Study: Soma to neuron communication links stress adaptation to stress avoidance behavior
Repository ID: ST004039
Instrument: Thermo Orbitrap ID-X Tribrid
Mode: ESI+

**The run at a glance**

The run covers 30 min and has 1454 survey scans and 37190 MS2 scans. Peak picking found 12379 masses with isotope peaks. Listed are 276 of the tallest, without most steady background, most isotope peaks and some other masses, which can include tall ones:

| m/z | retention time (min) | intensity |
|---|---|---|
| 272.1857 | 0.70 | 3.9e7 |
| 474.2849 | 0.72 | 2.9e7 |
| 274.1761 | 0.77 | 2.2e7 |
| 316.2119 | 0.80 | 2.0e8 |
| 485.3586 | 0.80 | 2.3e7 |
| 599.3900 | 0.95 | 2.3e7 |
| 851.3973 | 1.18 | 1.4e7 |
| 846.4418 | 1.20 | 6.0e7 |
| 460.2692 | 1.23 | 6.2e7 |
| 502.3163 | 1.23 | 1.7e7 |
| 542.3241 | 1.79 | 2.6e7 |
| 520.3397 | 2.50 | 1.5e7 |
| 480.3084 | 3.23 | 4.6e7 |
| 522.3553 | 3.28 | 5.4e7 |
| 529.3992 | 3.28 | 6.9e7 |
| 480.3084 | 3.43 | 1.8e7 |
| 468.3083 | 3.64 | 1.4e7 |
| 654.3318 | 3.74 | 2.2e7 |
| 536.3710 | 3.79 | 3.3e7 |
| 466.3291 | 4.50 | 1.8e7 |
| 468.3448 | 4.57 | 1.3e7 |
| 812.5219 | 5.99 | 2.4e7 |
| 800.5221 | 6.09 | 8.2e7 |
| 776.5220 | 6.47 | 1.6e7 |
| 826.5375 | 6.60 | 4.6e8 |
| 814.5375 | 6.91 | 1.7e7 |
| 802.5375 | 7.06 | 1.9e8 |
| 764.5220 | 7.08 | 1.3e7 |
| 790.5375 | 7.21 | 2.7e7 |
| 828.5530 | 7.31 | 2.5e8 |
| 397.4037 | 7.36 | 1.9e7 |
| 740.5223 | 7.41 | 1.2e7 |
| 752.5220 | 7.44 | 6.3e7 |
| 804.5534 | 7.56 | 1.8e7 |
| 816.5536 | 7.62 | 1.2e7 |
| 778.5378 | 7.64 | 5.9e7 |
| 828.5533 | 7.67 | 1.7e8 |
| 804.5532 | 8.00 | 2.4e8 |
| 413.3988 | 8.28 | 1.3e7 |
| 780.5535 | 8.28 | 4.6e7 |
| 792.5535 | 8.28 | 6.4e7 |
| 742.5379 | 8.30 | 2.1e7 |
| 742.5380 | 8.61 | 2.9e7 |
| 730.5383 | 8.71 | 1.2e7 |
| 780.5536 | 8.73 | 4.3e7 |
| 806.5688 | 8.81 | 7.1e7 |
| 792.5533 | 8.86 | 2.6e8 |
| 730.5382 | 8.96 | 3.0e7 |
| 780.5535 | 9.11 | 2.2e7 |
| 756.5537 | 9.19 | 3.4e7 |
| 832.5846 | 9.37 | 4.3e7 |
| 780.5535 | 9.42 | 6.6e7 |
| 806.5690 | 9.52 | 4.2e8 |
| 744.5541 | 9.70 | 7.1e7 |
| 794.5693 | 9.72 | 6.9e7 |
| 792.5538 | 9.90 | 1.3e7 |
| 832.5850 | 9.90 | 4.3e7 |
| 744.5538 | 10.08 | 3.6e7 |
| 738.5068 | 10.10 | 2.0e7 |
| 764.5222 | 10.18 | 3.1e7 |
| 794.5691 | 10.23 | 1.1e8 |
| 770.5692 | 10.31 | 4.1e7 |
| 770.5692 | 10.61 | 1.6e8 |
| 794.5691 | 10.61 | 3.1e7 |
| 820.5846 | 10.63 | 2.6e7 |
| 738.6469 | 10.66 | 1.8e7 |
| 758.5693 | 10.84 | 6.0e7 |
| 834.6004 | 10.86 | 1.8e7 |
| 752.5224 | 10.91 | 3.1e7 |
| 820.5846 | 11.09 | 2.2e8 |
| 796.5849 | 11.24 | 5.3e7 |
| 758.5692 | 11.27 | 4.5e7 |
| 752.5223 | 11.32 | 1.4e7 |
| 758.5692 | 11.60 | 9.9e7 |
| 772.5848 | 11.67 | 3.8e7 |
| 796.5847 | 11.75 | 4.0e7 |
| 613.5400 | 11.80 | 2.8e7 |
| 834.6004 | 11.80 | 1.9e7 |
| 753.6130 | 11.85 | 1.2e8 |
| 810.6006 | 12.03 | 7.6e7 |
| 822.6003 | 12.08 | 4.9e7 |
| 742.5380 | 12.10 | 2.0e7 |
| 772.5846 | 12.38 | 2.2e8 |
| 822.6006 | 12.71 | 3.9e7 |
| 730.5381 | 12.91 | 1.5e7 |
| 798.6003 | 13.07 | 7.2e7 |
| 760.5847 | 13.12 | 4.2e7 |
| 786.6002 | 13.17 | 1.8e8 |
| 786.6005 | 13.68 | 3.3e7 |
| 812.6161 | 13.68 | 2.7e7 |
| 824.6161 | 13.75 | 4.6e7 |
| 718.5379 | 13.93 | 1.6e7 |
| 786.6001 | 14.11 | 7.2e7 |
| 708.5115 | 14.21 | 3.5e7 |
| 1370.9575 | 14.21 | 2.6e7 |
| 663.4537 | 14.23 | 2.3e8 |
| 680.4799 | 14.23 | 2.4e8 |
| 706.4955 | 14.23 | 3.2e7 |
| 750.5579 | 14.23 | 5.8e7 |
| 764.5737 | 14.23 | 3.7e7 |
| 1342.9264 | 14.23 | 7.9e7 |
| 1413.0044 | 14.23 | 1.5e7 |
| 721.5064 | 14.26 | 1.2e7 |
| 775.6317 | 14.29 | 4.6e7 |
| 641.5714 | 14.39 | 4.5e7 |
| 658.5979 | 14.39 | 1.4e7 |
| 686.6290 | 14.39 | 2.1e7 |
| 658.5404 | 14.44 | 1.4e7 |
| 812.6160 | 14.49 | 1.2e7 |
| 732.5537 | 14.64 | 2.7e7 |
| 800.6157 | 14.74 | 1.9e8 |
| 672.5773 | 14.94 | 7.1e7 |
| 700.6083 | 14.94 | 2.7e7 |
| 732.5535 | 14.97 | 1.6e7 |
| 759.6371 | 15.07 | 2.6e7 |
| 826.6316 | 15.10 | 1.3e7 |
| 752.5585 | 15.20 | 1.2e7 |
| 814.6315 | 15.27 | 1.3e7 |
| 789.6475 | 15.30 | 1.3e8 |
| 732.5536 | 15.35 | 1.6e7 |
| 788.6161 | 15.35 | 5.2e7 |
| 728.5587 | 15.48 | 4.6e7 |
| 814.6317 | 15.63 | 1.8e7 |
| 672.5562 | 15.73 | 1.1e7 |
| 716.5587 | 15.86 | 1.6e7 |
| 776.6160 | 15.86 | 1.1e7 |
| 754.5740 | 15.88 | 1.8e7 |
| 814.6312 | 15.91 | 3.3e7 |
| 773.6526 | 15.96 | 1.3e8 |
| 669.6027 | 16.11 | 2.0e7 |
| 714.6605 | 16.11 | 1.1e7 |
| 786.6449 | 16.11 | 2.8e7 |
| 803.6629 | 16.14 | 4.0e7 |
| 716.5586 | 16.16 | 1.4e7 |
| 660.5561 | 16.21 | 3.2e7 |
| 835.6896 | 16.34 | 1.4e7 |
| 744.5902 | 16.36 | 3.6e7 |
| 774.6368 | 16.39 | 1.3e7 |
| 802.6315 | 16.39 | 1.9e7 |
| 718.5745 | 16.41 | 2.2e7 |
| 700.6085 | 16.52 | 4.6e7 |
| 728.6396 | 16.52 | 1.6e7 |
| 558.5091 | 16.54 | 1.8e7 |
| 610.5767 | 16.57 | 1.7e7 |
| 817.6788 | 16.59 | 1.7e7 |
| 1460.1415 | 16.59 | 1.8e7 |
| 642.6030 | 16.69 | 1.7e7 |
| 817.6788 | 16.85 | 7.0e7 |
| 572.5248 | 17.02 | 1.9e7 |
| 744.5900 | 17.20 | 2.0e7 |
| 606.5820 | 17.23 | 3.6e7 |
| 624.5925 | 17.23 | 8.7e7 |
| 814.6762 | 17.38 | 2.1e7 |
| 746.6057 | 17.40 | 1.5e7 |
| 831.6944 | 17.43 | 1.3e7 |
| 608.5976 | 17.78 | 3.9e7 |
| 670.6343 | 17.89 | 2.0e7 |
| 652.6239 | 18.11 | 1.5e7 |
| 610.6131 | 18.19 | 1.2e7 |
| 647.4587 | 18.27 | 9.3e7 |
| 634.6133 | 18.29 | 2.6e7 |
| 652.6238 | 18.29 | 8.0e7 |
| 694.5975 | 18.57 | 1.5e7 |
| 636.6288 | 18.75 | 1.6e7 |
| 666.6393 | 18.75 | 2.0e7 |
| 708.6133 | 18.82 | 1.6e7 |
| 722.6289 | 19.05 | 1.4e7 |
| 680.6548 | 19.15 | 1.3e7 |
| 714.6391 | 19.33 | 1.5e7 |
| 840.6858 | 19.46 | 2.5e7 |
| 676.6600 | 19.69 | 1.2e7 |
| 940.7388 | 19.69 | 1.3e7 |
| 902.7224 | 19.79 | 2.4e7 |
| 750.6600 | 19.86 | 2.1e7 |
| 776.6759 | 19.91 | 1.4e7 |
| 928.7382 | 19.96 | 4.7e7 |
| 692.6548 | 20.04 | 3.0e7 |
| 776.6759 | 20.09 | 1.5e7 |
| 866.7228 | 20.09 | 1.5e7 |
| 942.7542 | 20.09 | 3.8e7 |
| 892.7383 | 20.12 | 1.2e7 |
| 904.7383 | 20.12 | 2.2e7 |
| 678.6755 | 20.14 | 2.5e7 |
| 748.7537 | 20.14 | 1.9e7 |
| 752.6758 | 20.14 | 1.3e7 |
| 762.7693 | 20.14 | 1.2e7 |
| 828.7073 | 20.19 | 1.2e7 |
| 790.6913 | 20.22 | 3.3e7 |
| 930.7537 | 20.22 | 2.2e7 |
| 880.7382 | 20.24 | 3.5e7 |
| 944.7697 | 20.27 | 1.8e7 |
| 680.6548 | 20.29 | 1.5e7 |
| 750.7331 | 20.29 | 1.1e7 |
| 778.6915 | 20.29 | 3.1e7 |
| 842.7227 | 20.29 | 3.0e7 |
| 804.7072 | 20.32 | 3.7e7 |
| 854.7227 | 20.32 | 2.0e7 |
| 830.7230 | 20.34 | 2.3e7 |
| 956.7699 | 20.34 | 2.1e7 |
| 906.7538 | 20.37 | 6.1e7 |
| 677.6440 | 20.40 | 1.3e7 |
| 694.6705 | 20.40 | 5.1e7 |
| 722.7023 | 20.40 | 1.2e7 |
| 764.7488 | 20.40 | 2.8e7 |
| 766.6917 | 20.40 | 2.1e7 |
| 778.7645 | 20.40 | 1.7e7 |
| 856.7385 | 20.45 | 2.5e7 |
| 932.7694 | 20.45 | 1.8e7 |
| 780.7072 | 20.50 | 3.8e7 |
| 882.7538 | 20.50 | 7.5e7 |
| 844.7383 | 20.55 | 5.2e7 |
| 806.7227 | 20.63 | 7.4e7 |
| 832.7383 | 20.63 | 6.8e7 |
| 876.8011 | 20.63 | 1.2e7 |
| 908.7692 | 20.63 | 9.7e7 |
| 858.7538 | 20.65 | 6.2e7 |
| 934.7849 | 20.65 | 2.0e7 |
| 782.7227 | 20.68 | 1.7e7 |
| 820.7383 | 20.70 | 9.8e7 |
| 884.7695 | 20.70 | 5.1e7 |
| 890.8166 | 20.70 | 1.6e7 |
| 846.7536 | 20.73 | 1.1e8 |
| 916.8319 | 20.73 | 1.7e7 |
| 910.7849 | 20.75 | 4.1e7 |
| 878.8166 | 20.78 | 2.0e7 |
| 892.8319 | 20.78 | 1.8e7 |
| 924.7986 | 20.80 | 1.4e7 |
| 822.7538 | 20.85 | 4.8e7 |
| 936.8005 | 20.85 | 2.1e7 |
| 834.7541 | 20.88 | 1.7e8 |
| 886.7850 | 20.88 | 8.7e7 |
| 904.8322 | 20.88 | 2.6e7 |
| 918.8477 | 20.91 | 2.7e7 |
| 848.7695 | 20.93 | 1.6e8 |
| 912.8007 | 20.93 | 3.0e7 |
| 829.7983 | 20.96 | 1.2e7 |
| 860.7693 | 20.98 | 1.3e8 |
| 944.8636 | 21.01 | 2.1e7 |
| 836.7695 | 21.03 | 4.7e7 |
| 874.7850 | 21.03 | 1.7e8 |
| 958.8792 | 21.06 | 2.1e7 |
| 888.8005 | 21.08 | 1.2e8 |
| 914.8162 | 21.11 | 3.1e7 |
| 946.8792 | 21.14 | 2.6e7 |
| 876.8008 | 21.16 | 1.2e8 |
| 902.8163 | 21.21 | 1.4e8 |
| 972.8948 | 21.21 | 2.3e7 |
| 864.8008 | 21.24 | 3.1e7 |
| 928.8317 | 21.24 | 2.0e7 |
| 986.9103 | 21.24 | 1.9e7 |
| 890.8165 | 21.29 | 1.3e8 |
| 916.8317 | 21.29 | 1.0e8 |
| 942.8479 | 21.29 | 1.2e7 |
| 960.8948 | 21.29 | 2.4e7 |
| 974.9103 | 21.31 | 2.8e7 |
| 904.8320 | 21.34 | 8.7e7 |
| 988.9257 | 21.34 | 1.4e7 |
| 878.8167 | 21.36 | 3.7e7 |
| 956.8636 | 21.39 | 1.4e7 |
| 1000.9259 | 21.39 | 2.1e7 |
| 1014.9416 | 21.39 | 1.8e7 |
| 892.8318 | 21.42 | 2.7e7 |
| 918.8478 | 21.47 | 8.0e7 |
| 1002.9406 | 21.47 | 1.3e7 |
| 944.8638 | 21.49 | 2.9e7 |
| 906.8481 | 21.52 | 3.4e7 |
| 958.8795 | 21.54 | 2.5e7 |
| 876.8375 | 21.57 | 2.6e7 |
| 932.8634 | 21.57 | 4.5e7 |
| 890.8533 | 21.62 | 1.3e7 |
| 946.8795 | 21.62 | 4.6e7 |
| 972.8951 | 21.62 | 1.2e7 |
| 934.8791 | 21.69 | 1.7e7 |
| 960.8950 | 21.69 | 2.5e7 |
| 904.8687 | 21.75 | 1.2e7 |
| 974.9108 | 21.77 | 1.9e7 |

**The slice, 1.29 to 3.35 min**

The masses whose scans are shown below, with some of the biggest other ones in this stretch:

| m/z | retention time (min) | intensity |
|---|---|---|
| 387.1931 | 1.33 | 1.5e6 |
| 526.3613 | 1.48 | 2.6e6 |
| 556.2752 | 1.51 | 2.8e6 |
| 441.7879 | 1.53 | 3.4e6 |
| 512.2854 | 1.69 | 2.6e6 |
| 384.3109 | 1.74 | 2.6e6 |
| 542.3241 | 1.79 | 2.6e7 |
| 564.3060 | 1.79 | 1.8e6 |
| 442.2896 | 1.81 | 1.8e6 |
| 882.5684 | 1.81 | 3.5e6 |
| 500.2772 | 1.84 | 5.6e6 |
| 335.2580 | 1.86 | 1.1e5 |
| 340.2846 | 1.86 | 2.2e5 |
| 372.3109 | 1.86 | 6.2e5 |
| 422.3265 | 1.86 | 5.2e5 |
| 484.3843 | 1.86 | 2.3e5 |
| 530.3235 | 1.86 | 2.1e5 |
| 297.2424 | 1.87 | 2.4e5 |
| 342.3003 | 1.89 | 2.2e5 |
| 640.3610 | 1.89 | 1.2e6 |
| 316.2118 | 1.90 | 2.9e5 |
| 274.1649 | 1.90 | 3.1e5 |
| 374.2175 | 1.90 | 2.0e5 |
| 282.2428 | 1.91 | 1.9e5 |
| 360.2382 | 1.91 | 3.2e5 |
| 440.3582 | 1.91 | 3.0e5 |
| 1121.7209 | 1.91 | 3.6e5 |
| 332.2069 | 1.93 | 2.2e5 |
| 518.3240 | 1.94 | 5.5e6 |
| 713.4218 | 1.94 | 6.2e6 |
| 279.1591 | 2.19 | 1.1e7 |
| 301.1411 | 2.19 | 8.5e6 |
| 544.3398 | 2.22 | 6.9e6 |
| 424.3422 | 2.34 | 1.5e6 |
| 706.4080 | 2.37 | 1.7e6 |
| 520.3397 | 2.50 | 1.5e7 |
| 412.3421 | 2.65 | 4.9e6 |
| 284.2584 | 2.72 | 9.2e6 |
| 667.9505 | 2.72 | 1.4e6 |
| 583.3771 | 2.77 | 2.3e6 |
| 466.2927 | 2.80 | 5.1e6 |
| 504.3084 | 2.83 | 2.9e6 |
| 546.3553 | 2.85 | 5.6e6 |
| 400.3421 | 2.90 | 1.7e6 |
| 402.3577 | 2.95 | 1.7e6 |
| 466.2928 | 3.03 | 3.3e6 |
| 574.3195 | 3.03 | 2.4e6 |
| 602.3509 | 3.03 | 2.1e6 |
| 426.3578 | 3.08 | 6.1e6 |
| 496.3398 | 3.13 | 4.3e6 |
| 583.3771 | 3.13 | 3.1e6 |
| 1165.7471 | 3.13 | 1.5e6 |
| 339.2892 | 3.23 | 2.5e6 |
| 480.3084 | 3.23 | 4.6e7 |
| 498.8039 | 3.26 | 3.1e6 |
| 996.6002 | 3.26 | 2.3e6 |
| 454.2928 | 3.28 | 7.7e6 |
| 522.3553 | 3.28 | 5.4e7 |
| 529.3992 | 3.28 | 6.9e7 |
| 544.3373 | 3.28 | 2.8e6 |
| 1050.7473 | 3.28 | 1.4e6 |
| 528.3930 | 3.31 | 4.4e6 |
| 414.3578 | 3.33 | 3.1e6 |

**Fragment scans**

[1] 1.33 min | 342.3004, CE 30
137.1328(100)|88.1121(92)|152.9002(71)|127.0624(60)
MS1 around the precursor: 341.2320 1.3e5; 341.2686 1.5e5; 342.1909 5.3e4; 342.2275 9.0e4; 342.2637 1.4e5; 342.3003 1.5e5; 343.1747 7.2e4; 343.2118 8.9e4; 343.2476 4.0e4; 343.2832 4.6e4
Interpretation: Tentative composition C20H40NO3+. Estimated probability 0.64. The spectrum may be mixed.
Peak assignments: 88.1121 C5H14N+ | 137.1328 C10H17+

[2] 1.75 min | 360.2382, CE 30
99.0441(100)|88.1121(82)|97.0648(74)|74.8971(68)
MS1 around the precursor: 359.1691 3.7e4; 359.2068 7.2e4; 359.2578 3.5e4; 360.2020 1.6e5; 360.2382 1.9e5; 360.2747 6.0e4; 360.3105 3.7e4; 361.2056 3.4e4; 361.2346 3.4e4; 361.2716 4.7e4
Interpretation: Tentative composition C18H34NO6+. Estimated probability 0.60. The spectrum may be mixed.
Peak assignments: 88.1121 C5H14N+ | 97.0648 C6H9O+ | 99.0441 C5H7O2+

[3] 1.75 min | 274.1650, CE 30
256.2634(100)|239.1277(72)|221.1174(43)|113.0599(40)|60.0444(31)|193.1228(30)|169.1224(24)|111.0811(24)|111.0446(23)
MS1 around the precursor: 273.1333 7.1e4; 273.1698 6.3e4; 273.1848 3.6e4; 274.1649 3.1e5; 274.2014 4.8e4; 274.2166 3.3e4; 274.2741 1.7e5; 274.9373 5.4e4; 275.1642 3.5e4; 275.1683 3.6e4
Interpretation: Ion formula C13H24NO5+; adduct and structure open. Estimated probability 0.99.
Peak assignments: 111.0446 C6H7O2+ loss of C7H17NO3 | 111.0811 C7H11O+ loss of C6H13NO4 | 113.0599 C6H9O2+ loss of C7H15NO3 | 169.1224 C10H17O2+ loss of C3H7NO3 | 193.1228 C12H17O2+ | 221.1174 C13H17O3+ loss of 2 H2O + NH3 | 239.1277 C13H19O4+ loss of H2O + NH3

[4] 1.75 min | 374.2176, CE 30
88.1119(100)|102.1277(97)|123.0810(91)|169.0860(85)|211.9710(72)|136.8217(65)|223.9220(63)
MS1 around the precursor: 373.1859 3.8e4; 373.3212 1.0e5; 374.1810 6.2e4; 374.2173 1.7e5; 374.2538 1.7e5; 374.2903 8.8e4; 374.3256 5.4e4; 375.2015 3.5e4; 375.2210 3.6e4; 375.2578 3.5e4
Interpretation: Tentative composition C18H32NO7+. This scan alone may not settle the call. Estimated probability 0.84. The spectrum may be mixed.
Peak assignments: 88.1119 C5H14N+ | 102.1277 C6H16N+ | 123.0810 C8H11O+ | 169.0860 C9H13O3+

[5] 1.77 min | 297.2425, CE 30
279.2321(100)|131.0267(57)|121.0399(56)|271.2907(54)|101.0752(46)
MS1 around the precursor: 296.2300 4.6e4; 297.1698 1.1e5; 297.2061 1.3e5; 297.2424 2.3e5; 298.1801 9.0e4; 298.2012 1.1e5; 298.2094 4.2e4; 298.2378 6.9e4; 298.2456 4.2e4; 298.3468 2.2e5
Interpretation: C18H33O3+; most likely C18H32O3 as [M+H]+. No structure assigned. Much of the strong signal is not assigned to this ion. The spectrum may be mixed.

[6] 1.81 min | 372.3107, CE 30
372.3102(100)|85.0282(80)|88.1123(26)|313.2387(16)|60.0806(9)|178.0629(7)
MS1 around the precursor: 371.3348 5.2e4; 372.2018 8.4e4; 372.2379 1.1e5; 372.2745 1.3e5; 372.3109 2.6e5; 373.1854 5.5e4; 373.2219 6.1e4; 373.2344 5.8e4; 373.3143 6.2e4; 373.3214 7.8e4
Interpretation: Ion formula C21H42NO4+; adduct and structure open. Estimated probability 1.00. Likely class: Fatty Acyls.
Peak assignments: 60.0806 C3H10N+ | 85.0282 C4H5O2+ | 88.1123 C5H14N+ | 372.3102 C21H42NO4+ precursor

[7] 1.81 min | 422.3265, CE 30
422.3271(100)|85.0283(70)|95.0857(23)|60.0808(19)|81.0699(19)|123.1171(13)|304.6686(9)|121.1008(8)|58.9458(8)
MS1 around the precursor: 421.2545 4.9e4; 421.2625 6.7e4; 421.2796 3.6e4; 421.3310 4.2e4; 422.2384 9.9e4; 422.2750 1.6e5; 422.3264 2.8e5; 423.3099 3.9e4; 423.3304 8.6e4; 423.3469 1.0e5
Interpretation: Ion formula C25H44NO4+; adduct and structure open. Estimated probability 1.00. Likely class: Fatty Acyls.
Peak assignments: 60.0808 C3H10N+ | 81.0699 C6H9+ | 85.0283 C4H5O2+ | 95.0857 C7H11+ | 121.1008 C9H13+ | 123.1171 C9H15+ | 422.3271 C25H44NO4+ precursor

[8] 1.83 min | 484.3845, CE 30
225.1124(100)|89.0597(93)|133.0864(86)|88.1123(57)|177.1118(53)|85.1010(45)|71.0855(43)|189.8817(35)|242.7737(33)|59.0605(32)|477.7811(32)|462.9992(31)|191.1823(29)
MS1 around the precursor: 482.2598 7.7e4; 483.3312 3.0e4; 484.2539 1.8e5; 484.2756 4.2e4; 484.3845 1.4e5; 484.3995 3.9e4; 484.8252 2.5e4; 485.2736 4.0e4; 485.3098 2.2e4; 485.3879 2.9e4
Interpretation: Tentative composition C24H54NO8+. Estimated probability 0.74. The spectrum may be mixed.
Peak assignments: 71.0855 C5H11+ | 85.1010 C6H13+ | 89.0597 C4H9O2+ | 133.0864 C6H13O3+ | 177.1118 C8H17O4+ | 225.1124 C12H17O4+

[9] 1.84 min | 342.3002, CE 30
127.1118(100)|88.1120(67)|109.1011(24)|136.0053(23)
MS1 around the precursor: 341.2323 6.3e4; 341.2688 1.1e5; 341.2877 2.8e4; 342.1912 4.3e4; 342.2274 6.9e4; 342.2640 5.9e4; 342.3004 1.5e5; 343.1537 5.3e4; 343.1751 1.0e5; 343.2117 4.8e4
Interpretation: Ion formula C20H40NO3+; adduct and structure open. Estimated probability 0.92.
Peak assignments: 88.1120 C5H14N+ | 109.1011 C8H13+ | 127.1118 C8H15O+

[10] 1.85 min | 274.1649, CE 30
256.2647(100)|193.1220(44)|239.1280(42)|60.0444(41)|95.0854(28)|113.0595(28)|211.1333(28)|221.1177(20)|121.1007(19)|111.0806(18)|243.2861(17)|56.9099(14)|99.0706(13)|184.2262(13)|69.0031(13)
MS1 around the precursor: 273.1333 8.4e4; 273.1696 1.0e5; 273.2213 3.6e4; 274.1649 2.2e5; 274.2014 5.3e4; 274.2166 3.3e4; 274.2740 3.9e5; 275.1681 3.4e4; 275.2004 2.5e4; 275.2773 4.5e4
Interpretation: Ion formula C13H24NO5+; adduct and structure open. Estimated probability 0.99. The spectrum may be mixed.
Peak assignments: 95.0854 C7H11+ loss of C6H13NO5 | 111.0806 C7H11O+ loss of C6H13NO4 | 113.0595 C6H9O2+ loss of C7H15NO3 | 121.1007 C9H13+ loss of C4H11NO5 | 193.1220 C12H17O2+ | 211.1333 C12H19O3+ loss of CH5NO2 | 221.1177 C13H17O3+ loss of 2 H2O + NH3 | 239.1280 C13H19O4+ loss of H2O + NH3

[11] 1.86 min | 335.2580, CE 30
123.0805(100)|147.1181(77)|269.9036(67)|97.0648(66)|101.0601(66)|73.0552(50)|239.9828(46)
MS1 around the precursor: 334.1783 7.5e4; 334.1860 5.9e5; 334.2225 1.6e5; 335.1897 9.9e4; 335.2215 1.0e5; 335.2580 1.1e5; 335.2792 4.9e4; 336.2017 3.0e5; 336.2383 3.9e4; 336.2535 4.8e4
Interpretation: Tentative composition C21H35O3+. May be an in-source fragment. The spectrum may be mixed.

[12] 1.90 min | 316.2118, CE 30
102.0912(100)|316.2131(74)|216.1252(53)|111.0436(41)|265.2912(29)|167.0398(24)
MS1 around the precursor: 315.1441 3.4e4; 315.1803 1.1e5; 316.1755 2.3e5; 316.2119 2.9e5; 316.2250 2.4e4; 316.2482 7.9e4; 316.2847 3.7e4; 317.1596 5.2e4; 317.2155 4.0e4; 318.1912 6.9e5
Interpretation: Tentative composition C16H30NO5+. Estimated probability 0.53. The spectrum may be mixed.
Peak assignments: 102.0912 C5H12NO+ | 111.0436 C6H7O2+ | 316.2131 C16H30NO5+ precursor
Candidates for C16H29NO5 [M+H]+, with the chance of each: COC(=O)CCC(=O)OCCN1C(C)(C)CC(O)CC1(C)C, p=26% | something else, p=74%

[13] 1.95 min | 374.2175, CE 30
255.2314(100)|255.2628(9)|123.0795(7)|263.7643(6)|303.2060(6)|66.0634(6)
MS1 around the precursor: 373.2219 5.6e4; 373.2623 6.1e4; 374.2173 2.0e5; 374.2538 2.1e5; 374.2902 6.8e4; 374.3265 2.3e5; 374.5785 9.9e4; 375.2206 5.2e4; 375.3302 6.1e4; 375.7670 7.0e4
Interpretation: Tentative composition C18H32NO7+. This scan alone may not settle the call. Estimated probability 0.84. The spectrum may be mixed.
Peak assignments: 123.0795 C8H11O+ | 255.2314 C16H31O2+ loss of C2HNO5

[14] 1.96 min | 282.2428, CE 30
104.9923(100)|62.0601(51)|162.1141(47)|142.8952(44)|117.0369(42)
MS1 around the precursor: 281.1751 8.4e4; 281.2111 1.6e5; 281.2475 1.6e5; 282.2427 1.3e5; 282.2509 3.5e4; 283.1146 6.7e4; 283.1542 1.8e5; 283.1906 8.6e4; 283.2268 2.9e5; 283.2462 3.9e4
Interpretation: Tentative composition C17H32NO2+. This scan alone may not settle the call. Much of the strong signal is not assigned to this ion. The spectrum may be mixed.

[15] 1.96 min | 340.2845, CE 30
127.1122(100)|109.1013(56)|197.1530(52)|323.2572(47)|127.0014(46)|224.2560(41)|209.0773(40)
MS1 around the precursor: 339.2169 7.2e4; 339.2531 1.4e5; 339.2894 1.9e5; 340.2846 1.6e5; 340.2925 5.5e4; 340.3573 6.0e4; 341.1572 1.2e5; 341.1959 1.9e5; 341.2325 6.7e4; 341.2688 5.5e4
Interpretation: Ion formula C20H38NO3+; adduct and structure open. Estimated probability 0.96.
Peak assignments: 109.1013 C8H13+ | 127.1122 C8H15O+ | 197.1530 C12H21O2+ loss of C8H17NO | 323.2572 C20H35O3+ loss of NH3

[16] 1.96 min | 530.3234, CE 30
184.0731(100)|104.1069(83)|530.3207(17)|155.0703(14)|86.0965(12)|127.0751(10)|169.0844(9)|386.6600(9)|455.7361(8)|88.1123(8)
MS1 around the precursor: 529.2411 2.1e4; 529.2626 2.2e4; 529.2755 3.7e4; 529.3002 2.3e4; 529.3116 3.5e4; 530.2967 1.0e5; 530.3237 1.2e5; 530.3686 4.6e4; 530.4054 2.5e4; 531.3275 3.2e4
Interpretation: C27H49NO7P+; most likely C27H48NO7P as [M+H]+. No structure assigned. Estimated probability 0.81. Likely class: Glycerophospholipids. The spectrum may be mixed.
Peak assignments: 86.0965 C5H12N+ | 88.1123 C5H14N+ | 104.1069 C5H14NO+ | 127.0751 C7H11O2+ | 155.0703 C8H11O3+ | 184.0731 C5H15NO4P+ | 530.3207 C27H49NO7P+ precursor

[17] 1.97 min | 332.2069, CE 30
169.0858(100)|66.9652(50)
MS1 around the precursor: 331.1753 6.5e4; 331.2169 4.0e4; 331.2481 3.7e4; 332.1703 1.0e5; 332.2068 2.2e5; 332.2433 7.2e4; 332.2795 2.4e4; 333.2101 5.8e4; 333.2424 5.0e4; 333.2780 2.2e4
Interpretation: Tentative composition C16H30NO6+. This scan alone may not settle the call. Estimated probability 0.90. The spectrum may be mixed.
Peak assignments: 169.0858 C9H13O3+ loss of C7H17NO3

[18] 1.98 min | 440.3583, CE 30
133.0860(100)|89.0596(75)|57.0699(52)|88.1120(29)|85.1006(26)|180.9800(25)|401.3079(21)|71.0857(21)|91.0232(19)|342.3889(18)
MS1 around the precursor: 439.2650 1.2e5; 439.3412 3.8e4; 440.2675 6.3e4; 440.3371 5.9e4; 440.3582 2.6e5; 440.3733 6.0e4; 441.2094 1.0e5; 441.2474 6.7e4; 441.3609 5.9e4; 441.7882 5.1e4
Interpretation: Tentative composition C22H50NO7+. Estimated probability 0.75. The spectrum may be mixed.
Peak assignments: 57.0699 C4H9+ | 71.0857 C5H11+ | 85.1006 C6H13+ | 89.0596 C4H9O2+ | 133.0860 C6H13O3+

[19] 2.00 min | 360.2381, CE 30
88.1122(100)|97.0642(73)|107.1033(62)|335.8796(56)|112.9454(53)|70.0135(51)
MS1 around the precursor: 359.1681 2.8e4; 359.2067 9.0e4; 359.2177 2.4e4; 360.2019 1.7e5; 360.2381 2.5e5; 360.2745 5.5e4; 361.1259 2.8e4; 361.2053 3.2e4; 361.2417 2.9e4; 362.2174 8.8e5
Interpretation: Tentative composition C18H34NO6+. This scan alone may not settle the call. Much of the strong signal is not assigned to this ion.

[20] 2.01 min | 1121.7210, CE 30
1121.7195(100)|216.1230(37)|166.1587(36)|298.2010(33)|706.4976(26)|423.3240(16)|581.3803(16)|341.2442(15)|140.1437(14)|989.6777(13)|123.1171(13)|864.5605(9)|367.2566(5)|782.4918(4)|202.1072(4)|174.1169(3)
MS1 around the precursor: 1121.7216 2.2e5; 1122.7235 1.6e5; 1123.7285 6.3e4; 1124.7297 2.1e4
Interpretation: Losses from the precursor: C5H8O4 to 989.6777. Small ions: 166.1587 C11H20N+.

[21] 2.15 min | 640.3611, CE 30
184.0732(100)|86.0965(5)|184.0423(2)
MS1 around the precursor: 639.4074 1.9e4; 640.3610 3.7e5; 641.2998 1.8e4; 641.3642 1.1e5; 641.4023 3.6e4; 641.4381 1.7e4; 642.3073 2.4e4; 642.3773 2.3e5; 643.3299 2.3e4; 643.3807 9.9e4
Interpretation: Tentative composition C33H55NO9P+.
Peak assignments: 86.0965 C5H12N+ | 184.0732 C5H15NO4P+

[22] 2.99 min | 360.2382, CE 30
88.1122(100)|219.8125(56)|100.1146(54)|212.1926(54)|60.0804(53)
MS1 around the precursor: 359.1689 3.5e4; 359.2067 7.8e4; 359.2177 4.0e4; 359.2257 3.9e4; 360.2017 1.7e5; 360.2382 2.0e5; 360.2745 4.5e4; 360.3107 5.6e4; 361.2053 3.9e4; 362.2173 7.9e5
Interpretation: Ion formula C18H34NO6+; adduct and structure open. This scan alone may not settle the call. Much of the strong signal is not assigned to this ion. The spectrum may be mixed.

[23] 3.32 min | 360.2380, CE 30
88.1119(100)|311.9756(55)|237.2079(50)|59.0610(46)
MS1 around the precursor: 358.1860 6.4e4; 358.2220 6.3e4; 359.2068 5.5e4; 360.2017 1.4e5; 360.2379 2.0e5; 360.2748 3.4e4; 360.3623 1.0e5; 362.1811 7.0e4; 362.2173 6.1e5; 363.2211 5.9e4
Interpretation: Tentative composition C18H34NO6+. This scan alone may not settle the call. Estimated probability 0.89. The spectrum may be mixed.
Peak assignments: 88.1119 C5H14N+

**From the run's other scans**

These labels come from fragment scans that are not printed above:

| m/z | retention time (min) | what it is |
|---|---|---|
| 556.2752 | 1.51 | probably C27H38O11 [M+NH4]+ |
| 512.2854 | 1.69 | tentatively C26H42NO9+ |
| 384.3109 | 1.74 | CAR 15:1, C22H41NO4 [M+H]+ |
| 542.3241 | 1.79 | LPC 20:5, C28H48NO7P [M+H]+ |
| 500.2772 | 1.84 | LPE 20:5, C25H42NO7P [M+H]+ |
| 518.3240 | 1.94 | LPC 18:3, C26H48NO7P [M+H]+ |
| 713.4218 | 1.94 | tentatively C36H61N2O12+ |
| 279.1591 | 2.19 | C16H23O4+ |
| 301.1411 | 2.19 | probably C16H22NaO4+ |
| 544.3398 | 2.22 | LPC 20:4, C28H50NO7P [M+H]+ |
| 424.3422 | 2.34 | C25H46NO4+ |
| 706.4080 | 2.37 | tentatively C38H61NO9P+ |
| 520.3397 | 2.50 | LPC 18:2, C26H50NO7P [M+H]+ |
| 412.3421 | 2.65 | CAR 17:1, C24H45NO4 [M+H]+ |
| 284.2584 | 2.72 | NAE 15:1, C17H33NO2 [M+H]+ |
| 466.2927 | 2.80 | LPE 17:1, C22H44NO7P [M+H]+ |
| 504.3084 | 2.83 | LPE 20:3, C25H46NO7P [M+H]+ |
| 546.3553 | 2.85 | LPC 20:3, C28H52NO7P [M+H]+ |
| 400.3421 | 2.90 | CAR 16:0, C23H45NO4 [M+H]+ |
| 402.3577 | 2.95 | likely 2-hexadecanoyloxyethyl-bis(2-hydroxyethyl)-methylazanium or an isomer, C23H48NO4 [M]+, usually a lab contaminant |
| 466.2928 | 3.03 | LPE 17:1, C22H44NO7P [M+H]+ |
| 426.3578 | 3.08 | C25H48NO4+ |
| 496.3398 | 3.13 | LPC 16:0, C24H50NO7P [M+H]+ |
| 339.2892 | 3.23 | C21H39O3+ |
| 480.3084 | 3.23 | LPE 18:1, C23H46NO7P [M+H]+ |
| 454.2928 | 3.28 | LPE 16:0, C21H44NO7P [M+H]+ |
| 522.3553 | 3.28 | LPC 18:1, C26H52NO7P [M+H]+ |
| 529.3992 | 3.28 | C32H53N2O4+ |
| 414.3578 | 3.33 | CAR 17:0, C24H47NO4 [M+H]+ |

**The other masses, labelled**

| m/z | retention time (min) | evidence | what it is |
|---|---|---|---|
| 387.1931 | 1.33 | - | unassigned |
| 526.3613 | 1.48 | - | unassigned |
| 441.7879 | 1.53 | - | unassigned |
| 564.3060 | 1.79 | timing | probably [M+Na]+ of the molecule that gives 542.3241 (LPC 20:5) |
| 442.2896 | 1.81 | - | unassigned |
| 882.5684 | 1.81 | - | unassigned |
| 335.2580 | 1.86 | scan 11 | tentatively C21H35O3+ (the spectrum may be mixed) |
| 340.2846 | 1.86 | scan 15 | C20H38NO3+ |
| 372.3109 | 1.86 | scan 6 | C21H42NO4+ |
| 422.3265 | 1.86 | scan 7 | C25H44NO4+ |
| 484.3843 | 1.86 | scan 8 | tentatively C24H54NO8+ (the spectrum may be mixed) |
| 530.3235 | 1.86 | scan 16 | probably C27H48NO7P [M+H]+ (the spectrum may be mixed) |
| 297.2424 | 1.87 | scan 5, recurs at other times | probably C18H32O3 [M+H]+ (the spectrum may be mixed) (perhaps background, or a peak's tail) |
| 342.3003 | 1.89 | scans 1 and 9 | tentatively C20H40NO3+ (the spectrum may be mixed) |
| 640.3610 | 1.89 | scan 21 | tentatively C33H55NO9P+ |
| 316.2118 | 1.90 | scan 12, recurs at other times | tentatively C16H30NO5+ (the spectrum may be mixed) (perhaps background, or a peak's tail) |
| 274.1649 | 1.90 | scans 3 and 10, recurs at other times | C13H24NO5+ (perhaps background, or a peak's tail) |
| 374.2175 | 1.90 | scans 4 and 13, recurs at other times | tentatively C18H32NO7+ (the spectrum may be mixed) (perhaps background, or a peak's tail) |
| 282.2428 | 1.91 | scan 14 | tentatively C17H32NO2+ (the spectrum may be mixed) |
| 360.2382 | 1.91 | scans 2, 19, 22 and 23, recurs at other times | tentatively C18H34NO6+ (the spectrum may be mixed) (perhaps background, or a peak's tail) |
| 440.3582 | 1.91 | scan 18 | tentatively C22H50NO7+ (the spectrum may be mixed) |
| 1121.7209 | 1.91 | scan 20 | unassigned |
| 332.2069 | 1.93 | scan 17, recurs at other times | tentatively C16H30NO6+ (the spectrum may be mixed) (perhaps background, or a peak's tail) |
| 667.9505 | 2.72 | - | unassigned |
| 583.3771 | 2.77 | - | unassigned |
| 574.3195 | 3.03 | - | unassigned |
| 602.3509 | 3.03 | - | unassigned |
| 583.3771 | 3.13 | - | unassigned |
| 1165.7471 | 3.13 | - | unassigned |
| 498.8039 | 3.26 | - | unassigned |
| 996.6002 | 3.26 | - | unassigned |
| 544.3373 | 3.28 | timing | probably [M+Na]+ of the molecule that gives 522.3553 (LPC 18:1) |
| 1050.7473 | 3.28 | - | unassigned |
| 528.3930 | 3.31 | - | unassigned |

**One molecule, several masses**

- At 1.79 min, 2 masses probably come from one molecule, LPC 20:5 (C28H48NO7P): 542.3241 [M+H]+ and 564.3060 [M+Na]+.
- At 3.28 min, 2 masses probably come from one molecule, LPC 18:1 (C26H52NO7P): 522.3553 [M+H]+ and 544.3373 [M+Na]+.